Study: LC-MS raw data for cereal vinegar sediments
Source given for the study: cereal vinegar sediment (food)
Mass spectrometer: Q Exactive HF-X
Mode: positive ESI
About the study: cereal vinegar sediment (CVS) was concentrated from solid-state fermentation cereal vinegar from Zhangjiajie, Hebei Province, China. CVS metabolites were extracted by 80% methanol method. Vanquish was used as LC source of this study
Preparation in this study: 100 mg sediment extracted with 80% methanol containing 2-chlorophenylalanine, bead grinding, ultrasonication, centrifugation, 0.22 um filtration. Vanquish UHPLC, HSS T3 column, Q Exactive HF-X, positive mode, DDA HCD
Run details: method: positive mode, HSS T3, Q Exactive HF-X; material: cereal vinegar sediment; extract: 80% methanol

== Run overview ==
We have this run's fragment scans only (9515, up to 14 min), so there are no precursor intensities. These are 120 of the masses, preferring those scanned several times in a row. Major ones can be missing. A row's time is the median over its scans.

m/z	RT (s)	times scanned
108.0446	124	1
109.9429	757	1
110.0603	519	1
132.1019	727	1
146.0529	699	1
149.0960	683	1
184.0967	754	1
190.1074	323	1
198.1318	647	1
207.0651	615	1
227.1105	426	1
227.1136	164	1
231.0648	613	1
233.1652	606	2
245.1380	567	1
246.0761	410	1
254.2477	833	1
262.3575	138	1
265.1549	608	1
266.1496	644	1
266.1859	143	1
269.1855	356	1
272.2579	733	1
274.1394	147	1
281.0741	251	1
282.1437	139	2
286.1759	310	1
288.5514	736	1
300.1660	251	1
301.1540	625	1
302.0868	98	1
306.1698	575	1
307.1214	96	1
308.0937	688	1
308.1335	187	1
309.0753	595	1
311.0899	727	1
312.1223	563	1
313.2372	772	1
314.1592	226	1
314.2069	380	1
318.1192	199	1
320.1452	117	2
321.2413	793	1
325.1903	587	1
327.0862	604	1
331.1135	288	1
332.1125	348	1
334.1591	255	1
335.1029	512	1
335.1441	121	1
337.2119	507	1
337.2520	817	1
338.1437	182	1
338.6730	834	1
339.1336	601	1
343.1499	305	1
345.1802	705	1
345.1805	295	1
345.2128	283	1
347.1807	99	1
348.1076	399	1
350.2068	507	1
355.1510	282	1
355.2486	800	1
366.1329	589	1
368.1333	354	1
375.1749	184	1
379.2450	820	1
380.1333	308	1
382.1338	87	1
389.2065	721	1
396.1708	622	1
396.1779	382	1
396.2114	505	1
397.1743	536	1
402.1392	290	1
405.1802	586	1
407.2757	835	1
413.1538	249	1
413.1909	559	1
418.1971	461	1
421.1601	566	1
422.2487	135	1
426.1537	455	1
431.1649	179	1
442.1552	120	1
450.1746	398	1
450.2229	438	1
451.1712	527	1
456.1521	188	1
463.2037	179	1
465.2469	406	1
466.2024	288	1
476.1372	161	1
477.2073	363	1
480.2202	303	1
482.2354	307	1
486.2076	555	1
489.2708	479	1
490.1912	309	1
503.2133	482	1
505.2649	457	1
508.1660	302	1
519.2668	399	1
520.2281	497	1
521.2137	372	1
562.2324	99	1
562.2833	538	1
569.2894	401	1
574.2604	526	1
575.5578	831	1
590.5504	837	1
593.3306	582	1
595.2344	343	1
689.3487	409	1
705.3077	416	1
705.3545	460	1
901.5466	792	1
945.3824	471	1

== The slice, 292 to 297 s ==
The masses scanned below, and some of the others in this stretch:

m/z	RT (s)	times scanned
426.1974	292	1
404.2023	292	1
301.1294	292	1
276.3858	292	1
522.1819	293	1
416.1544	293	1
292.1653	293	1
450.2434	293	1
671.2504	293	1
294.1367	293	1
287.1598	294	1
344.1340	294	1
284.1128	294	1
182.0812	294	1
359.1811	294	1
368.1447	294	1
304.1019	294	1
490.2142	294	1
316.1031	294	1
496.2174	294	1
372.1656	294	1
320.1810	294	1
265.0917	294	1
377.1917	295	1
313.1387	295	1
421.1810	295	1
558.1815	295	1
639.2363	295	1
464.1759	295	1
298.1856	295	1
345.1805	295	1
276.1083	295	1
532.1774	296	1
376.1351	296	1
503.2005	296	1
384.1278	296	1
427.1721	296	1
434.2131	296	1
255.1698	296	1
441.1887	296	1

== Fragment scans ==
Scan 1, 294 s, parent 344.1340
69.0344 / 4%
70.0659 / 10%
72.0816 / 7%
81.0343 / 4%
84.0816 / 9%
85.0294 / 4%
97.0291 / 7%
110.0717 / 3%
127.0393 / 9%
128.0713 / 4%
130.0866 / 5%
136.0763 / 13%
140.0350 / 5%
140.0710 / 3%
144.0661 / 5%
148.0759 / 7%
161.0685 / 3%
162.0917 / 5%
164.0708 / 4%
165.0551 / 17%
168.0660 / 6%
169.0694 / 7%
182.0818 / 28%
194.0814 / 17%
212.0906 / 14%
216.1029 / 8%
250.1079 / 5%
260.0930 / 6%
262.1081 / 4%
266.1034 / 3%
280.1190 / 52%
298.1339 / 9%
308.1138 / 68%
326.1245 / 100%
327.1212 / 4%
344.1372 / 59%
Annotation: Likely N-Fructosyl tyrosine, O=C(O)C(Cc1ccc(O)cc1)NCC1(O)OC(CO)C(O)C1O or a close isomer (C15H21NO8, [M+H]+). Class: Carboxylic acids and derivatives.
Ranked candidates for C15H21NO8 [M+H]+: N-Fructosyl tyrosine, O=C(O)C(Cc1ccc(O)cc1)NCC1(O)OC(CO)C(O)C1O (0.26); N-(1-deoxy-fructopyranos-1-yl)-tyrosine betaine, O=C(O)C(Cc1ccc(O)cc1)NCC1(O)OCC(O)C(O)C1O (0.15); O=C(O)C(Cc1ccc(O)cc1)NCC(=O)C(O)C(O)C(O)CO (0.03); other (0.56)
Peaks: 344.1372: C15H22NO8+ precursor; 326.1245: C15H20NO7+ (H2O lost); 308.1138: C15H18NO6+ (2 H2O lost); 280.1190: C14H18NO5+ (CH2O2 + H2O lost); 262.1081: C14H16NO4+; 260.0930: C14H14NO4+; 250.1079: C13H16NO4+ (C2H6O4 lost); 216.1029: C13H14NO2+; 194.0814: C10H12NO3+; 182.0818: C9H12NO3+; 168.0660: C8H10NO3+; 165.0551: C9H9O3+; 162.0917: C10H12NO+; 148.0759: C9H10NO+; 144.0661: C6H10NO3+; 140.0350: C6H6NO3+; 136.0763: C8H10NO+; 130.0866: C6H12NO2+; 128.0713: C6H10NO2+; 127.0393: C6H7O3+; 97.0291: C5H5O2+; 85.0294: C4H5O2+; 84.0816: C5H10N+; 81.0343: C5H5O+; 72.0816: C4H10N+; 70.0659: C4H8N+; 69.0344: C4H5O+

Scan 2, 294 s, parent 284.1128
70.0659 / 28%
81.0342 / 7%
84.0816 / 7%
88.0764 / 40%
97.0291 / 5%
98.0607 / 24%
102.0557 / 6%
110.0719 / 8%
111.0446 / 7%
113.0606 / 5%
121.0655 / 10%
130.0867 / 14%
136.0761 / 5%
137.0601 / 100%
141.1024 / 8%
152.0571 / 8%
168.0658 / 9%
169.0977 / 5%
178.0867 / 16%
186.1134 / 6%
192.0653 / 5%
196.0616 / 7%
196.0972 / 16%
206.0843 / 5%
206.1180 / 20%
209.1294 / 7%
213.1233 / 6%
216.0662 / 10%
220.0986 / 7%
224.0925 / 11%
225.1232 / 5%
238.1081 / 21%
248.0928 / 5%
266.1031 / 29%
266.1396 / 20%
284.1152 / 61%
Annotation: Ion formula C13H18NO6+; adduct and structure open.
Peaks: 284.1152: C13H18NO6+ precursor; 266.1031: C13H16NO5+ (H2O lost); 248.0928: C13H14NO4+ (2 H2O lost); 238.1081: C12H16NO4+ (CH2O2 lost); 224.0925: C11H14NO4+ (C2H4O2 lost); 220.0986: C12H14NO3+ (CH2O2 + H2O lost); 216.0662: C12H10NO3+; 206.1180: C12H16NO2+ (CH2O4 lost); 196.0972: C10H14NO3+ (C3H4O3 lost); 196.0616: C9H10NO4+ (C4H8O2 lost); 186.1134: C9H16NO3+ (C4H2O3 lost); 178.0867: C10H12NO2+; 168.0658: C8H10NO3+; 137.0601: C8H9O2+; 136.0761: C8H10NO+; 130.0867: C6H12NO2+; 121.0655: C8H9O+; 113.0606: C6H9O2+; 111.0446: C6H7O2+; 102.0557: C4H8NO2+; 98.0607: C5H8NO+; 97.0291: C5H5O2+; 88.0764: C4H10NO+; 84.0816: C5H10N+; 81.0342: C5H5O+; 70.0659: C4H8N+

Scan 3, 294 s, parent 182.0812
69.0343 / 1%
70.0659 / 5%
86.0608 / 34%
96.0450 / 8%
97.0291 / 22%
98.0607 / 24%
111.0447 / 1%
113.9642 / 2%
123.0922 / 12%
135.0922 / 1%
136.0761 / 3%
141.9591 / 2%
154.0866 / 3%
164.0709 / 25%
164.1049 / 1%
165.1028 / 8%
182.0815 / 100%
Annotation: Ion formula C9H12NO3+; adduct and structure open. May be an in-source fragment.
Peaks: 182.0815: C9H12NO3+ precursor; 164.0709: C9H10NO2+ (H2O lost); 154.0866: C8H12NO2+ (CO lost); 136.0761: C8H10NO+ (CH2O2 lost); 111.0447: C6H7O2+ (C3H5NO lost); 98.0607: C5H8NO+ (C4H4O2 lost); 97.0291: C5H5O2+ (C4H7NO lost); 96.0450: C5H6NO+ (C4H6O2 lost); 86.0608: C4H8NO+ (C5H4O2 lost); 70.0659: C4H8N+

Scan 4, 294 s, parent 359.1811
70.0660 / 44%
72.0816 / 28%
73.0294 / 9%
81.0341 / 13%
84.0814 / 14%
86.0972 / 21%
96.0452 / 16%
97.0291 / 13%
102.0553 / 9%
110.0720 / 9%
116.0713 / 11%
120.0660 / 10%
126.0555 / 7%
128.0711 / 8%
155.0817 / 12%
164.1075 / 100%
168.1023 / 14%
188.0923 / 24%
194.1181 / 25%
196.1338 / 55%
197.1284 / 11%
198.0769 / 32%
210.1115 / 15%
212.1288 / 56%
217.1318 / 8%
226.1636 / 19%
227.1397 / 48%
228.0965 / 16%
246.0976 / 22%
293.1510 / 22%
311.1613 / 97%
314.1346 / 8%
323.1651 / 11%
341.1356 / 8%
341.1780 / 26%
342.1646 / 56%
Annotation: Mass differences fit C5H8O4 to 227.1397, C6H10O5 to 197.1284. Low-mass fragments fit 164.1075 C10H14NO+, 128.0711 C6H10NO2+, 126.0555 C6H8NO2+, 120.0660 C4H10NO3+, 116.0713 C5H10NO2+, 110.0720 C5H8N3+, 102.0553 C4H8NO2+, 97.0291 C5H5O2+, 96.0452 C5H6NO+, 86.0972 C5H12N+, 84.0814 C5H10N+, 81.0341 C5H5O+, 73.0294 C3H5O2+, 72.0816 C4H10N+, 70.0660 C4H8N+. Often a marker: 86.0972 (leucine or isoleucine immonium), 70.0660 (proline immonium); isomers are possible.

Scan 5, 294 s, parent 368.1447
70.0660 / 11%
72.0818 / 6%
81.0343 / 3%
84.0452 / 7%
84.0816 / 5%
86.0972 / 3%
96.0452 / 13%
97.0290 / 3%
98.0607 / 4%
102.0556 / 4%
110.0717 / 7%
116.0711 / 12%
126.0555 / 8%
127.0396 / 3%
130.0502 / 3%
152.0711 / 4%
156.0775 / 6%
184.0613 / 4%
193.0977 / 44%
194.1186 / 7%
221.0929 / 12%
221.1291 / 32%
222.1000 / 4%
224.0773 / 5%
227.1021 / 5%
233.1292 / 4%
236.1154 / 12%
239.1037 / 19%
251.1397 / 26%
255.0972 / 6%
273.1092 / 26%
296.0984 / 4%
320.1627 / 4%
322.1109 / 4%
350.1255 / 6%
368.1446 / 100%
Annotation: Ranked ion formulas (unconfirmed): C16H22N3O7+ 0.69. Under C16H22N3O7+: assigned product ions: 273.1092 C11H17N2O6+, 251.1397 C13H19N2O3+, 239.1037 C11H15N2O4+, 233.1292 C13H17N2O2+, 224.0773 C7H14NO7+, 221.1291 C12H17N2O2+, 221.0929 C11H13N2O3+, 194.1186 C11H16NO2+, 193.0977 C10H13N2O2+, 184.0613 C8H10NO4+, 156.0775 C6H10N3O2+, 152.0711 C8H10NO2+, 130.0502 C5H8NO3+, 127.0396 C6H7O3+, 126.0555 C6H8NO2+, 116.0711 C5H10NO2+, 110.0717 C5H8N3+, 102.0556 C4H8NO2+, 98.0607 C5H8NO+, 97.0290 C5H5O2+, 96.0452 C5H6NO+, 86.0972 C5H12N+, 84.0816 C5H10N+, 84.0452 C4H6NO+, 81.0343 C5H5O+, 72.0818 C4H10N+, 70.0660 C4H8N+. Mass differences fit C5H7NO3 to 239.1037.

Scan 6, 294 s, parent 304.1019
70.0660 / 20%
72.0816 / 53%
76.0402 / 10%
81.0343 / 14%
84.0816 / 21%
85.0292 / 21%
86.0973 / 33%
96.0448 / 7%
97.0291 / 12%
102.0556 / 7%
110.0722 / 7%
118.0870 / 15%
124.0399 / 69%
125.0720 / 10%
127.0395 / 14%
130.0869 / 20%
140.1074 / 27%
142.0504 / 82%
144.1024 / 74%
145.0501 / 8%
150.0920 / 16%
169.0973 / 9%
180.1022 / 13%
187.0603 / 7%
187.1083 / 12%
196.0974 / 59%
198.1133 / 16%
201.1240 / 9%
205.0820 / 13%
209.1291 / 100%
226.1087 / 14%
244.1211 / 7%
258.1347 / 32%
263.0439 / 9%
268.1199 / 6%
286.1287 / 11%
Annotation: C12H18NO8+; most likely C12H17NO8 as [M+H]+. No structure assigned.
Peaks: 226.1087: C11H16NO4+ (CH2O4 lost); 198.1133: C10H16NO3+; 196.0974: C10H14NO3+; 187.0603: C8H11O5+; 180.1022: C10H14NO2+; 150.0920: C9H12NO+; 145.0501: C6H9O4+; 144.1024: C7H14NO2+; 142.0504: C6H8NO3+; 140.1074: C8H14NO+; 130.0869: C6H12NO2+; 127.0395: C6H7O3+; 124.0399: C6H6NO2+; 118.0870: C5H12NO2+; 102.0556: C4H8NO2+; 97.0291: C5H5O2+; 96.0448: C5H6NO+; 86.0973: C5H12N+; 85.0292: C4H5O2+; 84.0816: C5H10N+; 81.0343: C5H5O+; 76.0402: C2H6NO2+; 72.0816: C4H10N+; 70.0660: C4H8N+

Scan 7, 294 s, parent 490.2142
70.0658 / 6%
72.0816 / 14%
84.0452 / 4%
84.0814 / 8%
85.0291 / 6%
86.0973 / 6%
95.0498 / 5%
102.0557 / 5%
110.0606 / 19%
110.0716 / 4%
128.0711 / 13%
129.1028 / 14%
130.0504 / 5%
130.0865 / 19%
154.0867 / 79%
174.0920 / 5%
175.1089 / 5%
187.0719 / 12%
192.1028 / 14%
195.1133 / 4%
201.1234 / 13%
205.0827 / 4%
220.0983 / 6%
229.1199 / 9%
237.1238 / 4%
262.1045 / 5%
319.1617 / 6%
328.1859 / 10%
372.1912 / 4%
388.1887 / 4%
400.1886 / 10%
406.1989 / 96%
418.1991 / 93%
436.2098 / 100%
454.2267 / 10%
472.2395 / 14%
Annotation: Low-mass fragments fit 154.0867 C8H12NO2+, 130.0865 C6H12NO2+, 129.1028 C6H13N2O+, 128.0711 C6H10NO2+, 110.0606 C6H8NO+, 102.0557 C4H8NO2+, 95.0498 C6H7O+, 86.0973 C5H12N+, 85.0291 C4H5O2+, 84.0814 C5H10N+, 72.0816 C4H10N+, 70.0658 C4H8N+.

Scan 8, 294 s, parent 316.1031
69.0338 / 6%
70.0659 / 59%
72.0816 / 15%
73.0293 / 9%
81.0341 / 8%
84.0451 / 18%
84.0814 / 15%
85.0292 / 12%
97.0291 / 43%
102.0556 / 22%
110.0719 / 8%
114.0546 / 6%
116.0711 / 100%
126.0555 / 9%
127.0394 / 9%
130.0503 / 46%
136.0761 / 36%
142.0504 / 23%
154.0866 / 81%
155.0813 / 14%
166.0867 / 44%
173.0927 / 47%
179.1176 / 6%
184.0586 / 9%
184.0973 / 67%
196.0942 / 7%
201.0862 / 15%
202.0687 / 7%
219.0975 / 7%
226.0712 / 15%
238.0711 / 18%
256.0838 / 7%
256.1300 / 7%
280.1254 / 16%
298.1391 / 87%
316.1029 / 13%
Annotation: Low-mass fragments fit 173.0927 C7H13N2O3+, 154.0866 C8H12NO2+, 142.0504 C6H8NO3+, 136.0761 C8H10NO+, 130.0503 C5H8NO3+, 127.0394 C6H7O3+, 126.0555 C6H8NO2+, 116.0711 C5H10NO2+, 110.0719 C5H8N3+, 102.0556 C4H8NO2+, 97.0291 C5H5O2+, 85.0292 C4H5O2+, 84.0814 C5H10N+, 84.0451 C4H6NO+, 81.0341 C5H5O+, 73.0293 C3H5O2+, 72.0816 C4H10N+, 70.0659 C4H8N+, 69.0338 C4H5O+. Often a marker: 136.0761 (tyrosine immonium), 84.0451 (glutamate or glutamine fragment), 70.0659 (proline immonium); isomers are possible.

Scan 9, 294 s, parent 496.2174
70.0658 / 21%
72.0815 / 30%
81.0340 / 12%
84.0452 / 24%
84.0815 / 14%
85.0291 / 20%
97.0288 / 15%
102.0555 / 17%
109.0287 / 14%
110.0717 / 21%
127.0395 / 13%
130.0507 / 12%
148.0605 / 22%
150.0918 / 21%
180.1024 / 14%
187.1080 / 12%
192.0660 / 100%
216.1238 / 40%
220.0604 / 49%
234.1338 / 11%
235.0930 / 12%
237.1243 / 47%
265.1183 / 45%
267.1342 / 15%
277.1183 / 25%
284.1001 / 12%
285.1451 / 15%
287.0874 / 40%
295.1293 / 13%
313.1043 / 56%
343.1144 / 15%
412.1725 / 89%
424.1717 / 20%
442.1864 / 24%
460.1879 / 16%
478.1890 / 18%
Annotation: Low-mass fragments fit 150.0918 C9H12NO+, 130.0507 C5H8NO3+, 127.0395 C6H7O3+, 110.0717 C5H8N3+, 109.0287 C6H5O2+, 102.0555 C4H8NO2+, 97.0288 C5H5O2+, 85.0291 C4H5O2+, 84.0815 C5H10N+, 84.0452 C4H6NO+, 81.0340 C5H5O+, 72.0815 C4H10N+, 70.0658 C4H8N+. Often a marker: 110.0717 (histidine immonium), 84.0452 (glutamate or glutamine fragment), 70.0658 (proline immonium); isomers are possible.

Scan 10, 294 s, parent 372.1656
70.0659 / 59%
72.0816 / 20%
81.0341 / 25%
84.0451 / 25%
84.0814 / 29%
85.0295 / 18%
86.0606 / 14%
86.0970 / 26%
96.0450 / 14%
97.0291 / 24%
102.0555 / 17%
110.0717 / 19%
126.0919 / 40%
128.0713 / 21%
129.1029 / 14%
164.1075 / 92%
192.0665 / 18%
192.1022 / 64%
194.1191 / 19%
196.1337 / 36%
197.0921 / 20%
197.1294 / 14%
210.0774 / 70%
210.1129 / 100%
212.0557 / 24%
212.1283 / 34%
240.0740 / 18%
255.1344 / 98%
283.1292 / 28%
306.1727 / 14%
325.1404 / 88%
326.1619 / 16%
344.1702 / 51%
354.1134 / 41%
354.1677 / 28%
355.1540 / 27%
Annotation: Ranked ion formulas (unconfirmed): C18H22N5O4+ 0.14. Mass differences fit CH2O2 to 326.1619, C6H8O6 to 196.1337, C6H12O6 to 192.1022. Low-mass fragments fit 164.1075 C10H14NO+, 129.1029 C6H13N2O+, 128.0713 C6H10NO2+, 126.0919 C7H12NO+, 110.0717 C5H8N3+, 102.0555 C4H8NO2+, 97.0291 C5H5O2+, 96.0450 C5H6NO+, 86.0970 C5H12N+, 86.0606 C4H8NO+, 84.0814 C5H10N+, 84.0451 C4H6NO+, 81.0341 C5H5O+, 72.0816 C4H10N+, 70.0659 C4H8N+. Often a marker: 110.0717 (histidine immonium), 86.0970 (leucine or isoleucine immonium), 84.0814 (lysine or pipecolate immonium); isomers are possible.

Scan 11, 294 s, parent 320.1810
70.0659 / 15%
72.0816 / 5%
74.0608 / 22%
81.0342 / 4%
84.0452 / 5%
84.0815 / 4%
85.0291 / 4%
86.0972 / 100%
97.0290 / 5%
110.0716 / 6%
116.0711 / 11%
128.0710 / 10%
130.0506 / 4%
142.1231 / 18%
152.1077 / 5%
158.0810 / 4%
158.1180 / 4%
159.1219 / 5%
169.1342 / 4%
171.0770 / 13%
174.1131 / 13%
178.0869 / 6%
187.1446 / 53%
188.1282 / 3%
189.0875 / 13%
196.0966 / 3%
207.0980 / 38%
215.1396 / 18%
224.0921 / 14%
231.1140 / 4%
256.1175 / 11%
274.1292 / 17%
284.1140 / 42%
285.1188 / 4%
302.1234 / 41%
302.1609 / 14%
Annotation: C13H26N3O6+; most likely C13H25N3O6 as [M+H]+. No structure assigned. Class: Polypeptides.
Peaks: 274.1292: C12H20NO6+ (CH6N2 lost); 224.0921: C11H14NO4+; 215.1396: C10H19N2O3+; 207.0980: C7H15N2O5+; 189.0875: C7H13N2O4+; 187.1446: C9H19N2O2+; 178.0869: C10H12NO2+; 174.1131: C8H16NO3+; 171.0770: C7H11N2O3+; 158.1180: C8H16NO2+; 152.1077: C9H14NO+; 142.1231: C8H16NO+; 130.0506: C5H8NO3+; 128.0710: C6H10NO2+; 116.0711: C5H10NO2+; 110.0716: C5H8N3+; 97.0290: C5H5O2+; 86.0972: C5H12N+; 84.0815: C5H10N+; 84.0452: C4H6NO+; 81.0342: C5H5O+; 74.0608: C3H8NO+; 72.0816: C4H10N+; 70.0659: C4H8N+

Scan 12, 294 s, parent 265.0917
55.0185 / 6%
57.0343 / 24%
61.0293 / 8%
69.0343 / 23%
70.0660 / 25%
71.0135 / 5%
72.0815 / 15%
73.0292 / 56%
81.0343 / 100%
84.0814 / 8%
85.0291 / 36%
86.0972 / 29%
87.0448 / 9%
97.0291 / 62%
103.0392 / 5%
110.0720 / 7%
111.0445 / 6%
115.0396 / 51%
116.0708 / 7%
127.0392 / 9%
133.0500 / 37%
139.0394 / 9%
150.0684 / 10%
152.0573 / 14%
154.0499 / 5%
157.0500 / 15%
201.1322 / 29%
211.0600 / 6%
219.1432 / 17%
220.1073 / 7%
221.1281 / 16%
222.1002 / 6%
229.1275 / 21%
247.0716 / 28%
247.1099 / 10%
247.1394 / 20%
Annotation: Mass differences fit C5H8O4 to 133.0500, C6H12O6 to 85.0291. Low-mass fragments fit 139.0394 C7H7O3+, 133.0500 C5H9O4+, 127.0392 C6H7O3+, 116.0708 C5H10NO2+, 115.0396 C5H7O3+, 111.0445 C6H7O2+, 110.0720 C5H8N3+, 97.0291 C5H5O2+, 87.0448 C4H7O2+, 86.0972 C5H12N+, 85.0291 C4H5O2+, 84.0814 C5H10N+, 81.0343 C5H5O+, 73.0292 C3H5O2+, 72.0815 C4H10N+, 71.0135 C3H3O2+, 70.0660 C4H8N+, 69.0343 C4H5O+, 61.0293 C2H5O2+, 57.0343 C3H5O+, 55.0185 C3H3O+. Often a marker: 86.0972 (leucine or isoleucine immonium), 70.0660 (proline immonium); isomers are possible.

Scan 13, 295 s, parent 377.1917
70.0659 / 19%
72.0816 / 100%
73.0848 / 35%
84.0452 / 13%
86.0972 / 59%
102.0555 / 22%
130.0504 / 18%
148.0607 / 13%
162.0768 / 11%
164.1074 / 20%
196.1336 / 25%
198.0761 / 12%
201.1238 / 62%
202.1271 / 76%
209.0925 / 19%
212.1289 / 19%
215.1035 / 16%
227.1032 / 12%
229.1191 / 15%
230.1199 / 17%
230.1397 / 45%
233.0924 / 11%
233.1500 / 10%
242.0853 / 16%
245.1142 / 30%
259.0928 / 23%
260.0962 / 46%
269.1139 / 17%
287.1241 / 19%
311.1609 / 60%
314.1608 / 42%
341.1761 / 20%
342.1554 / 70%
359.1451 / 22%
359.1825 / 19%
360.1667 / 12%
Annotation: C16H29N2O8+; most likely C16H28N2O8 as [M+H]+. No structure assigned.
Peaks: 360.1667: C16H26NO8+ (NH3 lost); 359.1825: C16H27N2O7+ (H2O lost); 342.1554: C16H24NO7+ (H2O + NH3 lost); 314.1608: C15H24NO6+ (CH5NO2 lost); 311.1609: C15H23N2O5+; 287.1241: C12H19N2O6+ (C4H10O2 lost); 259.0928: C10H15N2O6+; 245.1142: C10H17N2O5+; 233.1500: C10H21N2O4+; 230.1397: C11H20NO4+; 229.1191: C10H17N2O4+; 227.1032: C10H15N2O4+; 215.1035: C9H15N2O4+; 212.1289: C11H18NO3+; 201.1238: C9H17N2O3+; 198.0761: C9H12NO4+; 196.1336: C11H18NO2+; 164.1074: C10H14NO+; 162.0768: C6H12NO4+; 148.0607: C5H10NO4+; 130.0504: C5H8NO3+; 102.0555: C4H8NO2+; 86.0972: C5H12N+; 84.0452: C4H6NO+; 72.0816: C4H10N+; 70.0659: C4H8N+

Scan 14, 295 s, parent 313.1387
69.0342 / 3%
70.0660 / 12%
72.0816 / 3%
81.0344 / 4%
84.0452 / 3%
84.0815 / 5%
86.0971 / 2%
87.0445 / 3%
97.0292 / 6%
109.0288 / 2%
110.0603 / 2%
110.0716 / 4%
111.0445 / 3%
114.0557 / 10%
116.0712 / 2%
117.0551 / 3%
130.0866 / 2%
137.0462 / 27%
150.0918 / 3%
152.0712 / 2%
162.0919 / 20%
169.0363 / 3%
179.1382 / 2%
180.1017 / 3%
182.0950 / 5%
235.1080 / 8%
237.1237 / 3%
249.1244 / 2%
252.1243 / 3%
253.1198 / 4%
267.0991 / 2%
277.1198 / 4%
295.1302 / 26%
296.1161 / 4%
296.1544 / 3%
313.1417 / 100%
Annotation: Ion formula probably C14H21N2O6+. This ion alone may not settle the call.
Peaks: 313.1417: C14H21N2O6+ precursor; 295.1302: C14H19N2O5+ (H2O lost); 277.1198: C14H17N2O4+ (2 H2O lost); 267.0991: C12H15N2O5+ (C2H6O lost); 253.1198: C12H17N2O4+ (C2H4O2 lost); 252.1243: C13H18NO4+ (CH3NO2 lost); 249.1244: C13H17N2O3+ (CH2O2 + H2O lost); 237.1237: C12H17N2O3+ (C2H4O3 lost); 235.1080: C12H15N2O3+ (C2H6O3 lost); 182.0950: C10H14O3+•; 180.1017: C10H14NO2+; 162.0919: C10H12NO+; 152.0712: C8H10NO2+; 150.0918: C9H12NO+; 130.0866: C6H12NO2+; 117.0551: C5H9O3+; 116.0712: C5H10NO2+; 114.0557: C5H8NO2+; 111.0445: C6H7O2+; 110.0603: C6H8NO+; 109.0288: C6H5O2+; 97.0292: C5H5O2+; 87.0445: C4H7O2+; 86.0971: C5H12N+; 84.0815: C5H10N+; 84.0452: C4H6NO+; 81.0344: C5H5O+; 72.0816: C4H10N+; 70.0660: C4H8N+; 69.0342: C4H5O+

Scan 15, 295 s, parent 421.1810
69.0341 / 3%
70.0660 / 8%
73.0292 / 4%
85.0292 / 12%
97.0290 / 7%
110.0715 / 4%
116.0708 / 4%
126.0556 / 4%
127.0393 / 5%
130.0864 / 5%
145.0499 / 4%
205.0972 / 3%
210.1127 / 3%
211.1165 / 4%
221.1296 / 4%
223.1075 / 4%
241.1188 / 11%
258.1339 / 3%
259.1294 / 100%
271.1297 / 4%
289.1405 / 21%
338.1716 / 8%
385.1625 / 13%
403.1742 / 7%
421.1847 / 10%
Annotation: C17H29N2O10+; most likely C17H28N2O10 as [M+H]+. No structure assigned.
Peaks: 421.1847: C17H29N2O10+ precursor; 403.1742: C17H27N2O9+ (H2O lost); 385.1625: C17H25N2O8+ (2 H2O lost); 289.1405: C12H21N2O6+; 259.1294: C11H19N2O5+; 241.1188: C11H17N2O4+; 145.0499: C6H9O4+; 130.0864: C6H12NO2+; 127.0393: C6H7O3+; 126.0556: C6H8NO2+; 97.0290: C5H5O2+; 85.0292: C4H5O2+; 73.0292: C3H5O2+; 70.0660: C4H8N+

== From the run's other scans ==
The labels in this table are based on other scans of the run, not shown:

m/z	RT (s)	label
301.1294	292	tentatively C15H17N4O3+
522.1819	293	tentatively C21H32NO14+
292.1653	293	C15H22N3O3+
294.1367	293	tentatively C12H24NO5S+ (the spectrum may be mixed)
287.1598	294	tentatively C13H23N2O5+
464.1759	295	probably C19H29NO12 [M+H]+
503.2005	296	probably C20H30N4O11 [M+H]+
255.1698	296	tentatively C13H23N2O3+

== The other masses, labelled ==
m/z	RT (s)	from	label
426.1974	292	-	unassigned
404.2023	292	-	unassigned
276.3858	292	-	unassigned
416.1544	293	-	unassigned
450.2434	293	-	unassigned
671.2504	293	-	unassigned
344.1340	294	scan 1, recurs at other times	likely N-Fructosyl tyrosine or an isomer, C15H21NO8 [M+H]+ (perhaps background, or a peak's tail)
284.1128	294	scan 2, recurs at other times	C13H18NO6+ (perhaps background, or a peak's tail)
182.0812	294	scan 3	C9H12NO3+
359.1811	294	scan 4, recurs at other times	unassigned (perhaps background, or a peak's tail)
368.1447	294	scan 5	unassigned
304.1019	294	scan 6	probably C12H17NO8 [M+H]+
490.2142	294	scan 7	unassigned
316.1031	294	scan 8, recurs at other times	unassigned (perhaps background, or a peak's tail)
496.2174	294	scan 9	unassigned
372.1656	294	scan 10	unassigned
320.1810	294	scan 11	probably C13H25N3O6 [M+H]+
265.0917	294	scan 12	unassigned
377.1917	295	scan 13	probably C16H28N2O8 [M+H]+
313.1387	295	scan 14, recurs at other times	tentatively C14H21N2O6+ (perhaps background, or a peak's tail)
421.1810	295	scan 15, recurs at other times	probably C17H28N2O10 [M+H]+ (perhaps background, or a peak's tail)
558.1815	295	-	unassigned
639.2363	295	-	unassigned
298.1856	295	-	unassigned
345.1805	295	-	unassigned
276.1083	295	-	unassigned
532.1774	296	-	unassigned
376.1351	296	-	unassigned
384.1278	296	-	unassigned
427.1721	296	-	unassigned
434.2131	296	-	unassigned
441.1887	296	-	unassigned